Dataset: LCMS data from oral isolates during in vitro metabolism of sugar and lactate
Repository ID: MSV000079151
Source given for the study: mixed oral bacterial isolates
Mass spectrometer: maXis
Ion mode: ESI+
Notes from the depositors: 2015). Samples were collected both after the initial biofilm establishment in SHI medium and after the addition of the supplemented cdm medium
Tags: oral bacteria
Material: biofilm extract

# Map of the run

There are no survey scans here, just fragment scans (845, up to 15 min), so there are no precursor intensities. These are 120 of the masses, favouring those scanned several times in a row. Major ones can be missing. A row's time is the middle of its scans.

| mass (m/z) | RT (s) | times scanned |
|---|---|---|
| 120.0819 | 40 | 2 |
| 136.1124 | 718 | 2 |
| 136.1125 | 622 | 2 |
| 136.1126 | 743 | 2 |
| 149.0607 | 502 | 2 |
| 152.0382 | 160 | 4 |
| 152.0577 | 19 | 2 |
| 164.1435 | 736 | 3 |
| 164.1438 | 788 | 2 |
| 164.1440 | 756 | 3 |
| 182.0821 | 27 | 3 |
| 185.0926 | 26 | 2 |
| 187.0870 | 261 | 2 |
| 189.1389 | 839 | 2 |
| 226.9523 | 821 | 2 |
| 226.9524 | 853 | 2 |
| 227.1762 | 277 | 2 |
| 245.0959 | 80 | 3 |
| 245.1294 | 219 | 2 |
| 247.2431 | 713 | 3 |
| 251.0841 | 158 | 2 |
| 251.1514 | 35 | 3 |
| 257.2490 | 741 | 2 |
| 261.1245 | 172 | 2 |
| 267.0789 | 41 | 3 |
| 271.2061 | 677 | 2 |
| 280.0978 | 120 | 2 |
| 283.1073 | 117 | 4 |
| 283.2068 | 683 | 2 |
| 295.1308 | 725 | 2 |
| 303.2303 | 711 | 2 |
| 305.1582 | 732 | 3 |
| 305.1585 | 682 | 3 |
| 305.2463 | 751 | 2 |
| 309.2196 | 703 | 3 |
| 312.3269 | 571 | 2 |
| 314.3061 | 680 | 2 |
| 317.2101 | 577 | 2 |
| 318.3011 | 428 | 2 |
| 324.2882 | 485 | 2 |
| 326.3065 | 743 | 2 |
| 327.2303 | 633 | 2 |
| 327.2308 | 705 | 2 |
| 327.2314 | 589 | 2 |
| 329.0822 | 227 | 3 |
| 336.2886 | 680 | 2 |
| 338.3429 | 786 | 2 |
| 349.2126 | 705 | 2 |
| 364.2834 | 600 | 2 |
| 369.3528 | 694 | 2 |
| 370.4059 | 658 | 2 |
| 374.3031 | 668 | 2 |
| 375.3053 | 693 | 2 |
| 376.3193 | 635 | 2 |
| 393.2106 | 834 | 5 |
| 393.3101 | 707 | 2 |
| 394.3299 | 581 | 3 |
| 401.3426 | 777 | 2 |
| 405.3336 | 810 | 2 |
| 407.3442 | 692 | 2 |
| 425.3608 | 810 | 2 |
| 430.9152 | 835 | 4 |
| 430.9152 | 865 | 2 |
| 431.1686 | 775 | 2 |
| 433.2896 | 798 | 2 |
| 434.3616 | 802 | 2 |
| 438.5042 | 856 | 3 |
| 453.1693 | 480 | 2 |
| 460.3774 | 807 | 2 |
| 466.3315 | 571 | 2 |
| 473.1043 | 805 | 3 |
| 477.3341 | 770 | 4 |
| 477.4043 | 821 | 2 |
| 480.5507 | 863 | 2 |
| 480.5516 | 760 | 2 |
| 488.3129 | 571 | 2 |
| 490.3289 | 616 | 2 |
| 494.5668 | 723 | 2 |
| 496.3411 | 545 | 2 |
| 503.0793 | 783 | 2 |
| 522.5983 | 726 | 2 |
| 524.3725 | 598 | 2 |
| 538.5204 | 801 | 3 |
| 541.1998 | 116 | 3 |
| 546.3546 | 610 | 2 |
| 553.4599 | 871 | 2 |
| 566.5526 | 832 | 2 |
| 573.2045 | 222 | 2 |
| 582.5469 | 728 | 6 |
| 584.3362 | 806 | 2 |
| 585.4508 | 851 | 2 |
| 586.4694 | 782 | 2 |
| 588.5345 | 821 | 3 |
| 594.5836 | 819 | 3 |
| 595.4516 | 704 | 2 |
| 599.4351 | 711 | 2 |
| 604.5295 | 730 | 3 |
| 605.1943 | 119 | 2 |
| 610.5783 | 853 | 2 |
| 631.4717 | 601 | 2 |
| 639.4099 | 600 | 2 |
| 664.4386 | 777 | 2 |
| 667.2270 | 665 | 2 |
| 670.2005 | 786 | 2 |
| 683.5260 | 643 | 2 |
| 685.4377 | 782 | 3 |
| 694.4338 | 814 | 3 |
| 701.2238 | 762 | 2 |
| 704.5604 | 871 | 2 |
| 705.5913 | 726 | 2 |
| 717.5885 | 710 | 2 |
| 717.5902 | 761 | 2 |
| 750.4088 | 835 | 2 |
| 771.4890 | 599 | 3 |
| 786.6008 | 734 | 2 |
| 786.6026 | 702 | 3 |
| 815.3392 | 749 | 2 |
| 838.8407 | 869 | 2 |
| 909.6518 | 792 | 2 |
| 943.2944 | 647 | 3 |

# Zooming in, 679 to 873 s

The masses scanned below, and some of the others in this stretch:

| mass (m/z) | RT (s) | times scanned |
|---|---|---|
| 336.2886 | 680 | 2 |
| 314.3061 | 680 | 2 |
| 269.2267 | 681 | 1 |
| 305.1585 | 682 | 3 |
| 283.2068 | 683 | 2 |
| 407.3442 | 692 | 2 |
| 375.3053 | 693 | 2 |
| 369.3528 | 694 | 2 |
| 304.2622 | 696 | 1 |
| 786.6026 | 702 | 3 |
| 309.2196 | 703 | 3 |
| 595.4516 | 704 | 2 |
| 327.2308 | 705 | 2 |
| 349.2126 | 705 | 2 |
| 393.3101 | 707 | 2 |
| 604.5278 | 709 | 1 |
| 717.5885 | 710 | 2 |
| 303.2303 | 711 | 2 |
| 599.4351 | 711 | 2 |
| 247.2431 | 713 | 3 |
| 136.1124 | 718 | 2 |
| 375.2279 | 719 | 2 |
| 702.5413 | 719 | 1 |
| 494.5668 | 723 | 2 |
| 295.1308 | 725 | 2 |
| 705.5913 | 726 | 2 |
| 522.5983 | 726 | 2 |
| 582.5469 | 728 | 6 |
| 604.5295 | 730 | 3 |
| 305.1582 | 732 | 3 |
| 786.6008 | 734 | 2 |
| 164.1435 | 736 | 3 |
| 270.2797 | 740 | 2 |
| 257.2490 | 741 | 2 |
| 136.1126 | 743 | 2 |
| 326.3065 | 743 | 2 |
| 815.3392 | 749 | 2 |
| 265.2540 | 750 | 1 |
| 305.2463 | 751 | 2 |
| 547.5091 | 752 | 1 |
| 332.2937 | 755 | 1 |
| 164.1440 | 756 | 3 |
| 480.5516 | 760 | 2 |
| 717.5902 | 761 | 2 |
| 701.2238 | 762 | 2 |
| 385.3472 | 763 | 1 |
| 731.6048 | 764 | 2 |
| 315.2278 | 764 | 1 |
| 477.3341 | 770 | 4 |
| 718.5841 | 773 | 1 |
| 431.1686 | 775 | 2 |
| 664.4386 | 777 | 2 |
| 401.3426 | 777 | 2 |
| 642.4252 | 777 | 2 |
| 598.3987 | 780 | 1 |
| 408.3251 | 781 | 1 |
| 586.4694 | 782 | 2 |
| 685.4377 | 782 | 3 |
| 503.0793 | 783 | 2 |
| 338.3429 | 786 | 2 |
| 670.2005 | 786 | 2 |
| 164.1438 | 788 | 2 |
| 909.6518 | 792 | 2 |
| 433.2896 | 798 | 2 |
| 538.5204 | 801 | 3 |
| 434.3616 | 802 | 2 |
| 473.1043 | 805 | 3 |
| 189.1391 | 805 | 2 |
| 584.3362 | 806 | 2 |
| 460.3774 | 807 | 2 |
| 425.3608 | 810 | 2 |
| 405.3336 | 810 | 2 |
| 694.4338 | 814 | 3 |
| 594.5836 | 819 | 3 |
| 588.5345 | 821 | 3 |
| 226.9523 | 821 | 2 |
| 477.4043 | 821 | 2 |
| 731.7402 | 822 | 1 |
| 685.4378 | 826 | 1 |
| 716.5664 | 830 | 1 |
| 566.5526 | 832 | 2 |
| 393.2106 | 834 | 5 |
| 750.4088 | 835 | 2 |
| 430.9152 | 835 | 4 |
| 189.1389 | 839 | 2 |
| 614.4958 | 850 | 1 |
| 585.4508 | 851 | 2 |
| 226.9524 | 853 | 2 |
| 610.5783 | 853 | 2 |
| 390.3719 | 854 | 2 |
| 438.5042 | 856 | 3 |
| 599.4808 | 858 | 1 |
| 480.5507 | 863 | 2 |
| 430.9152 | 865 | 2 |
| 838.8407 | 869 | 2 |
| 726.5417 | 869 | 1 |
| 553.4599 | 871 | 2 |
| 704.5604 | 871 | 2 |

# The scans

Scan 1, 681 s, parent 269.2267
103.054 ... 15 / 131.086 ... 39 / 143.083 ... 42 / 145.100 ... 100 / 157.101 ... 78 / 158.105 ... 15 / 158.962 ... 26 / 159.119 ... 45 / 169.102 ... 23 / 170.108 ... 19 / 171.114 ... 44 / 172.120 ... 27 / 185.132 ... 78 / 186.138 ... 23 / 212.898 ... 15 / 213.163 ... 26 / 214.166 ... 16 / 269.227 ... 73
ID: The ion is C20H29+.
Peaks: 103.054 = C8H7+ loss of C12H22; 131.086 = C10H11+ loss of C10H18; 145.100 = C11H13+ loss of C9H16; 157.101 = C12H13+ loss of C8H16; 169.102 = C13H13+ loss of C7H16; 171.114 = C13H15+ loss of C7H14; 185.132 = C14H17+ loss of C6H12; 213.163 = C16H21+ loss of C4H8; 269.227 = C20H29+ precursor

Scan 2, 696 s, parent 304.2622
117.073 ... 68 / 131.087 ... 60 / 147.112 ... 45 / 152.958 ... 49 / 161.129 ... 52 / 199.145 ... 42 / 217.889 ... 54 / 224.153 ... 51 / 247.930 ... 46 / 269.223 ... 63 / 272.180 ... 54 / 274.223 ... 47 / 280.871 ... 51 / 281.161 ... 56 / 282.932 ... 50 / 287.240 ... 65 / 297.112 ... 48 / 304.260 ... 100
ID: The ion is C18H35NNaO+. This ion alone may not settle the call. Some main peaks are unassigned, so the spectrum may be mixed.

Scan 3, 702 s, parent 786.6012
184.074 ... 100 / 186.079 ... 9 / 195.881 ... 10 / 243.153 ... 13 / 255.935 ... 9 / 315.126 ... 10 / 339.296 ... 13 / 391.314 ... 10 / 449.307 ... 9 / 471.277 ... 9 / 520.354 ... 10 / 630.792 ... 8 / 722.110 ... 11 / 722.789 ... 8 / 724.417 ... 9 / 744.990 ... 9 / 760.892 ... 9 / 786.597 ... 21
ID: Lipid: PC 36:2 (C44H84NO8P, [M+H]+).

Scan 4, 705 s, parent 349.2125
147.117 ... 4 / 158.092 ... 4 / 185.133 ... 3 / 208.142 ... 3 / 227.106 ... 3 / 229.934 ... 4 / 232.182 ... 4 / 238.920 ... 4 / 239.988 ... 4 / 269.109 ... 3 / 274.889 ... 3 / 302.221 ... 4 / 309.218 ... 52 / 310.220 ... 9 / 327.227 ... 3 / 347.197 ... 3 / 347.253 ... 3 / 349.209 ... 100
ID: Tentative formulas, best first: C19H29N2O4+, score 0.10.

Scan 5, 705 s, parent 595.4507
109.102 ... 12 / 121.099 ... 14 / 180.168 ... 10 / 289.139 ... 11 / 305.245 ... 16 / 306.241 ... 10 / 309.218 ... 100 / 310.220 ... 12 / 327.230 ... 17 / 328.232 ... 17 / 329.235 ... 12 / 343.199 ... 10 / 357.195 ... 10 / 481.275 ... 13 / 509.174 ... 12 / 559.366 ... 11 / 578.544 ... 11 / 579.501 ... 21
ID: By mass alone: 109.102 C8H13+. Tentative formulas, best first: C37H59N2O4+, score 0.14.

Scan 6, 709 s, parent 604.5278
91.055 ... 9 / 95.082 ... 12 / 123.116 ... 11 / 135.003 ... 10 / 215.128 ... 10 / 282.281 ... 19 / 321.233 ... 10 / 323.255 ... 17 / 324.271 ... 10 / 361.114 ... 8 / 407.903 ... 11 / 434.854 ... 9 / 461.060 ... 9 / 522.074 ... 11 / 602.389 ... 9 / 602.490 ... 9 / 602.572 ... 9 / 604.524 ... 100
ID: The ion is C36H71NNaO4+. This ion alone may not settle the call.

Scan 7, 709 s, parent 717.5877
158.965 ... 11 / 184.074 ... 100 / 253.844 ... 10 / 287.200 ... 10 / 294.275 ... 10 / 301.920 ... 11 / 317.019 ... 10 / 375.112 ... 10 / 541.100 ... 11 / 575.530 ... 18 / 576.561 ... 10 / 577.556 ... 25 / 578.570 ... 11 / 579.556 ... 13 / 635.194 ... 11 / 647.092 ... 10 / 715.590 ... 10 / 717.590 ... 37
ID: Ion formula probably C40H82N2O6P+. This scan alone may not settle the call.
Peaks: 287.200 = C19H27O2+; 294.275 = C19H36NO+; 717.590 = C40H82N2O6P+ precursor

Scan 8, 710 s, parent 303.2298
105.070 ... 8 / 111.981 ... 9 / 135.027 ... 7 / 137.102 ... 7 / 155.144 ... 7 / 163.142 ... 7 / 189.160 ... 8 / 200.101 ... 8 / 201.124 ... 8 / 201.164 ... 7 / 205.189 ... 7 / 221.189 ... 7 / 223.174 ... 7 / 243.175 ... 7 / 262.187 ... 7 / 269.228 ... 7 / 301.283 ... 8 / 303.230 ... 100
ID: Ion formula probably C20H31O2+. This scan alone may not settle the call.

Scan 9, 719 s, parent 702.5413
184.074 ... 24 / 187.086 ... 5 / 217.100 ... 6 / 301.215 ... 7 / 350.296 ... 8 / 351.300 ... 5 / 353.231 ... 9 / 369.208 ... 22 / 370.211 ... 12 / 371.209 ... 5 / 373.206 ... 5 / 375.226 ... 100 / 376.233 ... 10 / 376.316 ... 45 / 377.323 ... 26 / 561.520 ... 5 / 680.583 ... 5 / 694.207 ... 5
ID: Ion formula probably C39H77NO7P+. This scan alone may not settle the call.
Peaks: 301.215 = C20H29O2+; 561.520 = C37H69O3+ loss of C2H8NO4P

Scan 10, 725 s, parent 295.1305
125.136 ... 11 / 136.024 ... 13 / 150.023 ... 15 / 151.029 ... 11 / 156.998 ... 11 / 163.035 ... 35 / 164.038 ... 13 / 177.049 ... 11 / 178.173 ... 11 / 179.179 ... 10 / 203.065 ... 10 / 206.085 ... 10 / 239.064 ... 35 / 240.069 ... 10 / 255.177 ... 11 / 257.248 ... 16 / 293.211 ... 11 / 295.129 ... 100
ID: Neutral losses: C4H8 to 239.064.

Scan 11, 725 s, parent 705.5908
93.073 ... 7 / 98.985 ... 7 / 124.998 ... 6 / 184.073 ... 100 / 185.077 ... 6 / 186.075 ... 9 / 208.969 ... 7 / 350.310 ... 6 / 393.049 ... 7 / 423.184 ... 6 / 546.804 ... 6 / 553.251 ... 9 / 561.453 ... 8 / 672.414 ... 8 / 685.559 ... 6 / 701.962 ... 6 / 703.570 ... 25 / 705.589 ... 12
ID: Level 3: SM 34:0;O2 | C39H81N2O6P | [M+H]+. Only the total of carbons and double bonds is known.
Peaks: 98.985 = H4O4P+; 705.589 = C39H82N2O6P+ precursor

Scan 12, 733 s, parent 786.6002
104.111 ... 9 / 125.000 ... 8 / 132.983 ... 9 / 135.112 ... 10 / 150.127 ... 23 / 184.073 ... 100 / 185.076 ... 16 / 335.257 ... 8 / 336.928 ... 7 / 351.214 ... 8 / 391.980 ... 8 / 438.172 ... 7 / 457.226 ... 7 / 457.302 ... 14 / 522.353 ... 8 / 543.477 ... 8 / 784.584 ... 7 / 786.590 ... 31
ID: PC 36:2, C44H84NO8P, [M+H]+; phosphatidylcholine by its class-specific fragments. Sum composition; the individual chains are not resolved.
Peaks: 125.000 = C2H6O4P+; 150.127 = C10H16N+; 184.073 = C5H15NO4P+; 335.257 = C21H35O3+; 522.353 = C26H53NO7P+; 543.477 = C36H63O3+

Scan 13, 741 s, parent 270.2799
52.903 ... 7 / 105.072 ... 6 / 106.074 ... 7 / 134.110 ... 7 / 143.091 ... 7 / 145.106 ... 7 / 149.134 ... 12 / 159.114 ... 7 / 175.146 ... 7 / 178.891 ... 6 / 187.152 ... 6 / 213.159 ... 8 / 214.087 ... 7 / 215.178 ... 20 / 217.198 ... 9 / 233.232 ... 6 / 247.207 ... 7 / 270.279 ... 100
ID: No annotation.

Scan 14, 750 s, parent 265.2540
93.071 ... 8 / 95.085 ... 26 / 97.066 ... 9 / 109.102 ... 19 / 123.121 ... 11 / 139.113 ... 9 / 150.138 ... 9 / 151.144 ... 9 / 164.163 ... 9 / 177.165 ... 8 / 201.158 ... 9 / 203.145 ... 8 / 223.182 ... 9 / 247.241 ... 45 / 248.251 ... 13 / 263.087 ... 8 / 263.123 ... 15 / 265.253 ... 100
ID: The ion is C18H33O+.
Peaks: 93.071 = C7H9+ loss of C11H24O; 95.085 = C7H11+ loss of C11H22O; 97.066 = C6H9O+ loss of C12H24; 109.102 = C8H13+ loss of C10H20O; 139.113 = C9H15O+ loss of C9H18; 177.165 = C13H21+ loss of C5H12O; 247.241 = C18H31+ loss of H2O; 265.253 = C18H33O+ precursor

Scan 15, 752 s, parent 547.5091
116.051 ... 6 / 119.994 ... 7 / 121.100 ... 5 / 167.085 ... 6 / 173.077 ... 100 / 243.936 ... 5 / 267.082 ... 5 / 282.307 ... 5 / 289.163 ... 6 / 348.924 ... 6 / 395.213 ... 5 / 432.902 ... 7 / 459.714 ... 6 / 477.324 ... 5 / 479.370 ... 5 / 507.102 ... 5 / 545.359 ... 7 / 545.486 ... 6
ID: Ion formula probably C36H67O3+. This ion alone may not settle the call. Some main peaks are unassigned, so the spectrum may be mixed.

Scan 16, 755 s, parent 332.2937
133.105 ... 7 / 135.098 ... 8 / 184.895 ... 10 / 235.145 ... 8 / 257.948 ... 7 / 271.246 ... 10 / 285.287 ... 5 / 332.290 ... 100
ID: The ion is C20H39NNaO+. This ion alone may not settle the call.

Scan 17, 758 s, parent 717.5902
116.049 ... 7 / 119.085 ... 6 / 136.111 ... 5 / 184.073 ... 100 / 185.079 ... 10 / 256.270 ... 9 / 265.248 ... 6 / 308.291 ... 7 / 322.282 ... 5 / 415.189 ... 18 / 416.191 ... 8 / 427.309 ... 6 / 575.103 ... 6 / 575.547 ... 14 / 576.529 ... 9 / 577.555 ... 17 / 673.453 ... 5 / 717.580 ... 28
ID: SM 35:1;O2, C40H81N2O6P, [M+H]+; sphingomyelin by its class-specific fragments.
Peaks: 116.049 = C8H6N+; 119.085 = C9H11+; 136.111 = C9H14N+; 184.073 = C5H15NO4P+; 308.291 = C20H38NO+

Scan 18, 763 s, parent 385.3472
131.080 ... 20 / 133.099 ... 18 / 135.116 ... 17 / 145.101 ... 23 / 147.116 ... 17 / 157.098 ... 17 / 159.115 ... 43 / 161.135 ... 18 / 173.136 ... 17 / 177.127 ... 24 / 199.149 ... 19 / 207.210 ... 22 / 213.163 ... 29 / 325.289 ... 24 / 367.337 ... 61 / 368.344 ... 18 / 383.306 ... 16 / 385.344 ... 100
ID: The ion is C27H45O+.
Peaks: 133.099 = C10H13+; 135.116 = C10H15+; 145.101 = C11H13+; 147.116 = C11H15+; 159.115 = C12H15+; 177.127 = C12H17O+; 199.149 = C15H19+ loss of C12H26O; 207.210 = C15H27+ loss of C12H18O; 213.163 = C16H21+ loss of C11H24O; 325.289 = C24H37+ loss of C3H8O; 367.337 = C27H43+ loss of H2O; 385.344 = C27H45O+ precursor

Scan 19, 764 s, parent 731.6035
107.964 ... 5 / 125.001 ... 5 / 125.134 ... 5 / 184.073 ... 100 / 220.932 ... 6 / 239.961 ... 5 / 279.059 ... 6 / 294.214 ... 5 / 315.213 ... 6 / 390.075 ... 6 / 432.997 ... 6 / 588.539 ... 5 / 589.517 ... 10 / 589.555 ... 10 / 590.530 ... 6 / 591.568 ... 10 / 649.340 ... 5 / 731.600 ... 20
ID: Ion formula probably C41H84N2O6P+.
Peaks: 125.001 = C2H6O4P+; 184.073 = C5H15NO4P+; 731.600 = C41H84N2O6P+ precursor

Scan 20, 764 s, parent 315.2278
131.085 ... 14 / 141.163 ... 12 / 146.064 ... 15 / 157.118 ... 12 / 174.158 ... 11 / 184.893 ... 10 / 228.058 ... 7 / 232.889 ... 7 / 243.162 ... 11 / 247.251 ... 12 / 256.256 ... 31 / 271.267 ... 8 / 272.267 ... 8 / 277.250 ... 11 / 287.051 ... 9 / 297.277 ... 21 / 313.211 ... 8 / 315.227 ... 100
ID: By mass alone: 141.163 C10H21+.

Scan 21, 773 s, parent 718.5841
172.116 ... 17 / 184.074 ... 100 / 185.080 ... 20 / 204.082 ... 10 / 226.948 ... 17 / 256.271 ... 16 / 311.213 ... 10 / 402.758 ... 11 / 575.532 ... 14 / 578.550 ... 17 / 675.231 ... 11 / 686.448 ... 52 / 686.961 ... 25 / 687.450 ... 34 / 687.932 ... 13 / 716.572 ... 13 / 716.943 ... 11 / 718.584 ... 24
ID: Ion formula probably C40H81NO7P+. This scan alone may not settle the call.

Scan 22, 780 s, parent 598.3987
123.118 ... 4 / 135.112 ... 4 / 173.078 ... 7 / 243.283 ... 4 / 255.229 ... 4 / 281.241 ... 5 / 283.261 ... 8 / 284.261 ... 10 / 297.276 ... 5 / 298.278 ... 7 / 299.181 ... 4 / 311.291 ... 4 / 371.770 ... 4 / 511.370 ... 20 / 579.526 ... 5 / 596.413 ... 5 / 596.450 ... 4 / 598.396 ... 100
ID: By mass alone: 123.118 C9H15+.

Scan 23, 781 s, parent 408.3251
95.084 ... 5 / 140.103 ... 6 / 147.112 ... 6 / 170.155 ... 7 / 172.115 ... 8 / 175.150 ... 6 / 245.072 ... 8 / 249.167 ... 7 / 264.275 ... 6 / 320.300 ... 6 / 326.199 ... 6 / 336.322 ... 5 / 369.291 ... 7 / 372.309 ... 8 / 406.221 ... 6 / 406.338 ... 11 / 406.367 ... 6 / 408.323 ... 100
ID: Ion formula probably C21H47NO4P+. This scan alone may not settle the call.

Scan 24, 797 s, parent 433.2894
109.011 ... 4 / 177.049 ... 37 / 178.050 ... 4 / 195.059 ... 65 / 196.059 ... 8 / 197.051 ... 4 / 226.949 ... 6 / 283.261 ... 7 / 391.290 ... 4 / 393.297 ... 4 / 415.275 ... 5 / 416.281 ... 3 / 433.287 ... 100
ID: Ion C25H41N2O2S+, likely [M+H]+ of C25H40N2O2S; structure open. Likely class: Benzothiazoles.
Peaks: 109.011 = C6H5S+; 177.049 = C9H9N2S+; 195.059 = C9H11N2OS+; 283.261 = C18H35O2+ loss of C7H6N2S; 415.275 = C25H39N2OS+ loss of H2O; 433.287 = C25H41N2O2S+ precursor
Structure candidates for C25H40N2O2S [M+H]+, most likely first: CCCCCCCCCCCCCCCC(=O)OCCNc1nc2ccccc2s1 (in silico), p=0.12; none of these, p=0.88

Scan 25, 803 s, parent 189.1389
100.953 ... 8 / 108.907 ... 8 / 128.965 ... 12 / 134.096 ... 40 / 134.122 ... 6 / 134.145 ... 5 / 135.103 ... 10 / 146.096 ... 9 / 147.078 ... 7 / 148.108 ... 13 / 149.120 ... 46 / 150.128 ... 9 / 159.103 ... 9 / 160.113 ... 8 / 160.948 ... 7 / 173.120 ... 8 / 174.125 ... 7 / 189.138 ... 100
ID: The ion is C12H17N2+.
Peaks: 134.096 = C9H12N+ loss of C3H5N; 146.096 = C10H12N+ loss of C2H5N; 150.128 = C10H16N+ loss of C2HN; 160.113 = C11H14N+ loss of CH3N; 189.138 = C12H17N2+ precursor

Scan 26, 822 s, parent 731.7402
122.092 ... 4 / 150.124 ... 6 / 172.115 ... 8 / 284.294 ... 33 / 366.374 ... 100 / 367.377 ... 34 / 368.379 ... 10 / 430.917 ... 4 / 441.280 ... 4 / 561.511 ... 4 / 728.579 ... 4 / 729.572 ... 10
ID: Ion formula probably C48H95N2O2+.
Peaks: 284.294 = C18H38NO+; 366.374 = C24H48NO+

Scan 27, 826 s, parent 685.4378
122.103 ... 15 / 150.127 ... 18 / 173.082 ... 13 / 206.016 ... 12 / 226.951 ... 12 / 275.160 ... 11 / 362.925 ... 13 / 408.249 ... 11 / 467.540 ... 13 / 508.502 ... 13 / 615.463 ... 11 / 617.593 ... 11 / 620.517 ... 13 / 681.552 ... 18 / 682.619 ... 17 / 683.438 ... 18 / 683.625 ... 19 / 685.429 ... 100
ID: Ion formula probably C42H63NaO4P+. This ion alone may not settle the call. Some main peaks are unassigned, so the spectrum may be mixed.

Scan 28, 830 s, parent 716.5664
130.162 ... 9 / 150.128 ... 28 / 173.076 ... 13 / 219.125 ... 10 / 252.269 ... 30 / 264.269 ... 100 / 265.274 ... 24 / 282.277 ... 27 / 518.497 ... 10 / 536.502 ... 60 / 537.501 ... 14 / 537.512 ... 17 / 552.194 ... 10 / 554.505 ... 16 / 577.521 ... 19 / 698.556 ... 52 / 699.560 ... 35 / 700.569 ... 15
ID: Likely the lipid HexCer 34:1;O3 (C40H77NO9, [M+H]+).
Peaks: 150.128 = C10H16N+; 252.269 = C17H34N+; 264.269 = C18H34N+; 282.277 = C18H36NO+; 518.497 = C34H64NO2+ loss of C6H14O7; 536.502 = C34H66NO3+ loss of C6H12O6; 537.501 = C38H65O+; 577.521 = C37H69O4+ loss of C3H9NO5; 698.556 = C40H76NO8+ loss of H2O

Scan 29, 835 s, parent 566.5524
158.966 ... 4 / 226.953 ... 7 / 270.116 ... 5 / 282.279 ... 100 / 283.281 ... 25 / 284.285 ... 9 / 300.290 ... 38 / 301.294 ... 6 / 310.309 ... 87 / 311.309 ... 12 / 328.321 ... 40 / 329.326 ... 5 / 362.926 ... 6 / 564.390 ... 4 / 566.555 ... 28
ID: Ion C36H72NO3+, likely [M+H]+ of C36H71NO3; structure open. Likely class: Fatty Acyls.
Peaks: 282.279 = C18H36NO+; 300.290 = C18H38NO2+; 310.309 = C20H40NO+; 328.321 = C20H42NO2+; 566.555 = C36H72NO3+ precursor
Structure candidates for C36H71NO3 [M+H]+, most likely first: CCCCCCCCCCCCCCCCCC(=O)NCCOC(=O)CCCCCCCCCCCCCCC (in silico), p=0.08; CCCCCCCCCCCCCCCCCC(=O)OCCNC(=O)CCCCCCCCCCCCCCC (in silico), p=0.06; N-hexadecanoyl-N-(2-hydroxyethyl)octadecanamide, CCCCCCCCCCCCCCCCCC(=O)N(CCO)C(=O)CCCCCCCCCCCCCCC, p=0.05; none of these, p=0.81

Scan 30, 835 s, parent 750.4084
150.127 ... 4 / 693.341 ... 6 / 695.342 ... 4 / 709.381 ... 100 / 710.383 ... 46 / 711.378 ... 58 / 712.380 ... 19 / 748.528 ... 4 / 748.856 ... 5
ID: Tentative formulas, best first: C37H61NNaO13+, score 0.08.

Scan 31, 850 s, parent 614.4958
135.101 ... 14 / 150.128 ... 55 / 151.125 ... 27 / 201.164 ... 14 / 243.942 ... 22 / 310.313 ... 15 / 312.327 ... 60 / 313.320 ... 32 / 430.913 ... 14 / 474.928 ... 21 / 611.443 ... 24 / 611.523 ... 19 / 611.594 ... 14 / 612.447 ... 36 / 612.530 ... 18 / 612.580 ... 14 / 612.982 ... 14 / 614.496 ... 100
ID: By mass alone: 150.128 C10H16N+, 135.101 C6H15O3+.

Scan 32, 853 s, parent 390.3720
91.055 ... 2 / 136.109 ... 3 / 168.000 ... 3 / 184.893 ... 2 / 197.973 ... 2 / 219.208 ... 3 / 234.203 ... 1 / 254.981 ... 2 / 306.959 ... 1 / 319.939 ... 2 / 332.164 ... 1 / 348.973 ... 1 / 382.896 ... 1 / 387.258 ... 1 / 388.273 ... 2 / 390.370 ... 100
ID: Ion formula probably C24H49NNaO+. This ion alone may not settle the call.

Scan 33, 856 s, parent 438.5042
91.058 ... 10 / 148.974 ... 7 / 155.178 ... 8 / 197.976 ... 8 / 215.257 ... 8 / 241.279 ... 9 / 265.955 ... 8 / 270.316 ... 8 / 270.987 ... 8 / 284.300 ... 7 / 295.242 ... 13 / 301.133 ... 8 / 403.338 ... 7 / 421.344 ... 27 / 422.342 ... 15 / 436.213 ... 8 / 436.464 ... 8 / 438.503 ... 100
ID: Ion formula probably C30H64N+. This scan alone may not settle the call.

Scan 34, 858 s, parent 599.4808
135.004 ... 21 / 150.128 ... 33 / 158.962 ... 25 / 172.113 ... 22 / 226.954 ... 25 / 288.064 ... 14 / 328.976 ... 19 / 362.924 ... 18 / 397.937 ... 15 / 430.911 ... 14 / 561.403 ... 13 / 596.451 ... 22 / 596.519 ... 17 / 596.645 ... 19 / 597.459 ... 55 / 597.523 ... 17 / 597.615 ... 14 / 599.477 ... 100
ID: By mass alone: 150.128 C10H16N+.

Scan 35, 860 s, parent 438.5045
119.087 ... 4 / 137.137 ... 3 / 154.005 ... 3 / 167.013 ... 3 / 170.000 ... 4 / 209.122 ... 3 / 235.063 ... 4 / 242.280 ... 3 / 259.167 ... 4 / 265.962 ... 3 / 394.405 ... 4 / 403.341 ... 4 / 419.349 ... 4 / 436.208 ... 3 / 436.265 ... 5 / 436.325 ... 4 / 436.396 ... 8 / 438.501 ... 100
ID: Ion formula probably C30H64N+. This scan alone may not settle the call.

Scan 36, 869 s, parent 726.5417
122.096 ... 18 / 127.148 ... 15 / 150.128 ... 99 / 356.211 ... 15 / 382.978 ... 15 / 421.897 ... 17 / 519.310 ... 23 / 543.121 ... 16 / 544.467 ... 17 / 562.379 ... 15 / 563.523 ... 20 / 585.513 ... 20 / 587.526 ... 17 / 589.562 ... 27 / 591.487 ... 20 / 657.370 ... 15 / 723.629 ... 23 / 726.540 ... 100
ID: A weak lead: LPE 34:1, C39H78NO7P, [M+Na]+. This ion alone may not settle the call.
Peaks: 122.096 = C8H12N+; 127.148 = C9H19+; 150.128 = C10H16N+; 589.562 = C36H78O3P+ loss of C3NNaO4; 726.540 = C39H78NNaO7P+ precursor

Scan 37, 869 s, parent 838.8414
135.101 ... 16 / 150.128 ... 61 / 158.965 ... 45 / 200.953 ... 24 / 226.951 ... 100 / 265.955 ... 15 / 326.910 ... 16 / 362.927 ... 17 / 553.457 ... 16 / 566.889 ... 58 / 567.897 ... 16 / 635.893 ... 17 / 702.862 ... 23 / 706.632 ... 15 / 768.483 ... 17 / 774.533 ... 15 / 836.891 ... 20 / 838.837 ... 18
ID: By mass alone: 150.128 C10H16N+, 135.101 C6H15O3+.

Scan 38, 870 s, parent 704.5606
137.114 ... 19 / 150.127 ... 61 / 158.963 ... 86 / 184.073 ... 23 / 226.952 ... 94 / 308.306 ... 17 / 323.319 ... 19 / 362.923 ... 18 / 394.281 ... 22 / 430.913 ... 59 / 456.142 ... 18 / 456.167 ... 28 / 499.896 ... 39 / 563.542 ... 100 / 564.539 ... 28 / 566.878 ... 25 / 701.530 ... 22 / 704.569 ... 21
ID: Elutes with scan 36, and the two masses fit one molecule, C39H78NO7P, as [M+Na]+ there and [M+H]+ here. The ion is then C39H79NO7P+.

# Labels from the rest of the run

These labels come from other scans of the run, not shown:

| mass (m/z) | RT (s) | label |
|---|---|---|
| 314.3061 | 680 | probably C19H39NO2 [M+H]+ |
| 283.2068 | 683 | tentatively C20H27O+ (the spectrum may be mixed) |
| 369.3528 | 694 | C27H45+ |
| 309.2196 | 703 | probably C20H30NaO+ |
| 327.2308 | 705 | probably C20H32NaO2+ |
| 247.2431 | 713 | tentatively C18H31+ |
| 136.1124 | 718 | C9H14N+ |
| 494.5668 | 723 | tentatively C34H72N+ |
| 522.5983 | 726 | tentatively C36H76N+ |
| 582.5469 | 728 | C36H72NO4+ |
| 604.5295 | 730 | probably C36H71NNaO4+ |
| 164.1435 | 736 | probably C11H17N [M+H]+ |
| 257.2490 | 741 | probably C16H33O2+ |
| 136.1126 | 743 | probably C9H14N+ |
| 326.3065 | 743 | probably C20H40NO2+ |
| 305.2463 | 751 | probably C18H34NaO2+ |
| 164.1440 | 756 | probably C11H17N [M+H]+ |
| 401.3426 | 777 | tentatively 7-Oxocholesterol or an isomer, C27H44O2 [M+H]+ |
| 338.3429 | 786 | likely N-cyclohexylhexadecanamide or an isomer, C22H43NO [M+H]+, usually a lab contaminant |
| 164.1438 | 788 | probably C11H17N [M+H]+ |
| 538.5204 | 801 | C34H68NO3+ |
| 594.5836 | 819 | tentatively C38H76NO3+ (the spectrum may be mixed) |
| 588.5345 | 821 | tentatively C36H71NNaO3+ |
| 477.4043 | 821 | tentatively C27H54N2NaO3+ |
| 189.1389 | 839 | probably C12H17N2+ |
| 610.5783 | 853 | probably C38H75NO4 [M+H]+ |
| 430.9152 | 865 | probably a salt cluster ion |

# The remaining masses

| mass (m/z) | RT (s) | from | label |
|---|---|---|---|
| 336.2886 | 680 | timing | probably [M+Na]+ of the molecule that gives 314.3061 (C19H39NO2) |
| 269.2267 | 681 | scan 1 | C20H29+ |
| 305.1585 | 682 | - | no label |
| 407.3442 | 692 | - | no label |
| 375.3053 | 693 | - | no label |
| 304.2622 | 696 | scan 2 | probably C18H35NNaO+ (the spectrum may be mixed) |
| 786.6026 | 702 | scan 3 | PC 36:2, C44H84NO8P [M+H]+ |
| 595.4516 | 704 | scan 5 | no label |
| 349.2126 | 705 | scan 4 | no label |
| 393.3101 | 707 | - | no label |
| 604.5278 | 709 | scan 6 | probably C36H71NNaO4+ |
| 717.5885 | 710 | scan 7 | tentatively C40H82N2O6P+ |
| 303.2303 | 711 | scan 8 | tentatively C20H31O2+ |
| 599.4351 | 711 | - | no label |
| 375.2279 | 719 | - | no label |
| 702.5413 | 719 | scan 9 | tentatively C39H77NO7P+ |
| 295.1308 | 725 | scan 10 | no label |
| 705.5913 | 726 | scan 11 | SM 34:0;O2, C39H81N2O6P [M+H]+ |
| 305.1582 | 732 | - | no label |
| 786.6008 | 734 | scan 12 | PC 36:2, C44H84NO8P [M+H]+ |
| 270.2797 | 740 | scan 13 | no label |
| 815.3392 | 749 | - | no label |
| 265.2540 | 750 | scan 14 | C18H33O+ |
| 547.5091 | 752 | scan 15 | tentatively C36H67O3+ (the spectrum may be mixed) |
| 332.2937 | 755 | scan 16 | probably C20H39NNaO+ |
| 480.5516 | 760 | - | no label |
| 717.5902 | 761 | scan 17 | SM 35:1;O2, C40H81N2O6P [M+H]+ |
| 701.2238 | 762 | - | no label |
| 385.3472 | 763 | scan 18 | C27H45O+ |
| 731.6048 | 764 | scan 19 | tentatively C41H84N2O6P+ |
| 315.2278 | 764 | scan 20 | no label |
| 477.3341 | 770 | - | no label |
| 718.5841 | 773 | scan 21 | tentatively C40H81NO7P+ |
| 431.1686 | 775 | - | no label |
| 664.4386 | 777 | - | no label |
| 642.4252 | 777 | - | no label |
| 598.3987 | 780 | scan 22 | no label |
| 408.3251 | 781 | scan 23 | tentatively C21H47NO4P+ |
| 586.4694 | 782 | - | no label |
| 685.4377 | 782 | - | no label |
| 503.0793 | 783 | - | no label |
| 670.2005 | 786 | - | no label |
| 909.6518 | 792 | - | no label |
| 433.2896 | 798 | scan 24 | probably C25H40N2O2S [M+H]+ |
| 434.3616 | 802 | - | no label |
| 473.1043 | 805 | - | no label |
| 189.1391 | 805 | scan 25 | C12H17N2+ |
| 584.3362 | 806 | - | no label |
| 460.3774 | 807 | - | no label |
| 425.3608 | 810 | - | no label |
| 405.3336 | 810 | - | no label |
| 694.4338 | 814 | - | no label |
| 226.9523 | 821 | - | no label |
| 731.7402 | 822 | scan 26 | tentatively C48H95N2O2+ |
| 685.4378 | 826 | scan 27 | tentatively C42H63NaO4P+ (the spectrum may be mixed) |
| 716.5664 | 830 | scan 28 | likely HexCer 34:1;O3, C40H77NO9 [M+H]+ |
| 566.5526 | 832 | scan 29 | probably C36H71NO3 [M+H]+ |
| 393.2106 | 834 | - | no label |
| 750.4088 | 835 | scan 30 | no label |
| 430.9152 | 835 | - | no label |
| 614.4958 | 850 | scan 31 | no label |
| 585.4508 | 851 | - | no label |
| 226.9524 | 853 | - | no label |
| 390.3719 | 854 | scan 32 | tentatively C24H49NNaO+ |
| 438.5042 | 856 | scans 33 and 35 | tentatively C30H64N+ |
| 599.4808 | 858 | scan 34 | no label |
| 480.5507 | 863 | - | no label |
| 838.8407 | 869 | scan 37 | no label |
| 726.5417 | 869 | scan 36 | tentatively LPE 34:1, C39H78NO7P [M+Na]+ |
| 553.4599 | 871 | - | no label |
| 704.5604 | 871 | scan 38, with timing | probably [M+H]+ of the molecule that gives 726.5417 (tentatively LPE 34:1) |

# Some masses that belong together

- At 680 s, 2 masses probably come from one molecule, C19H39NO2: 314.3061 [M+H]+ and 336.2886 [M+Na]+.
- At 869 s, 2 masses probably come from one molecule, tentatively LPE 34:1 (C39H78NO7P): 726.5417 [M+Na]+ and 704.5604 [M+H]+.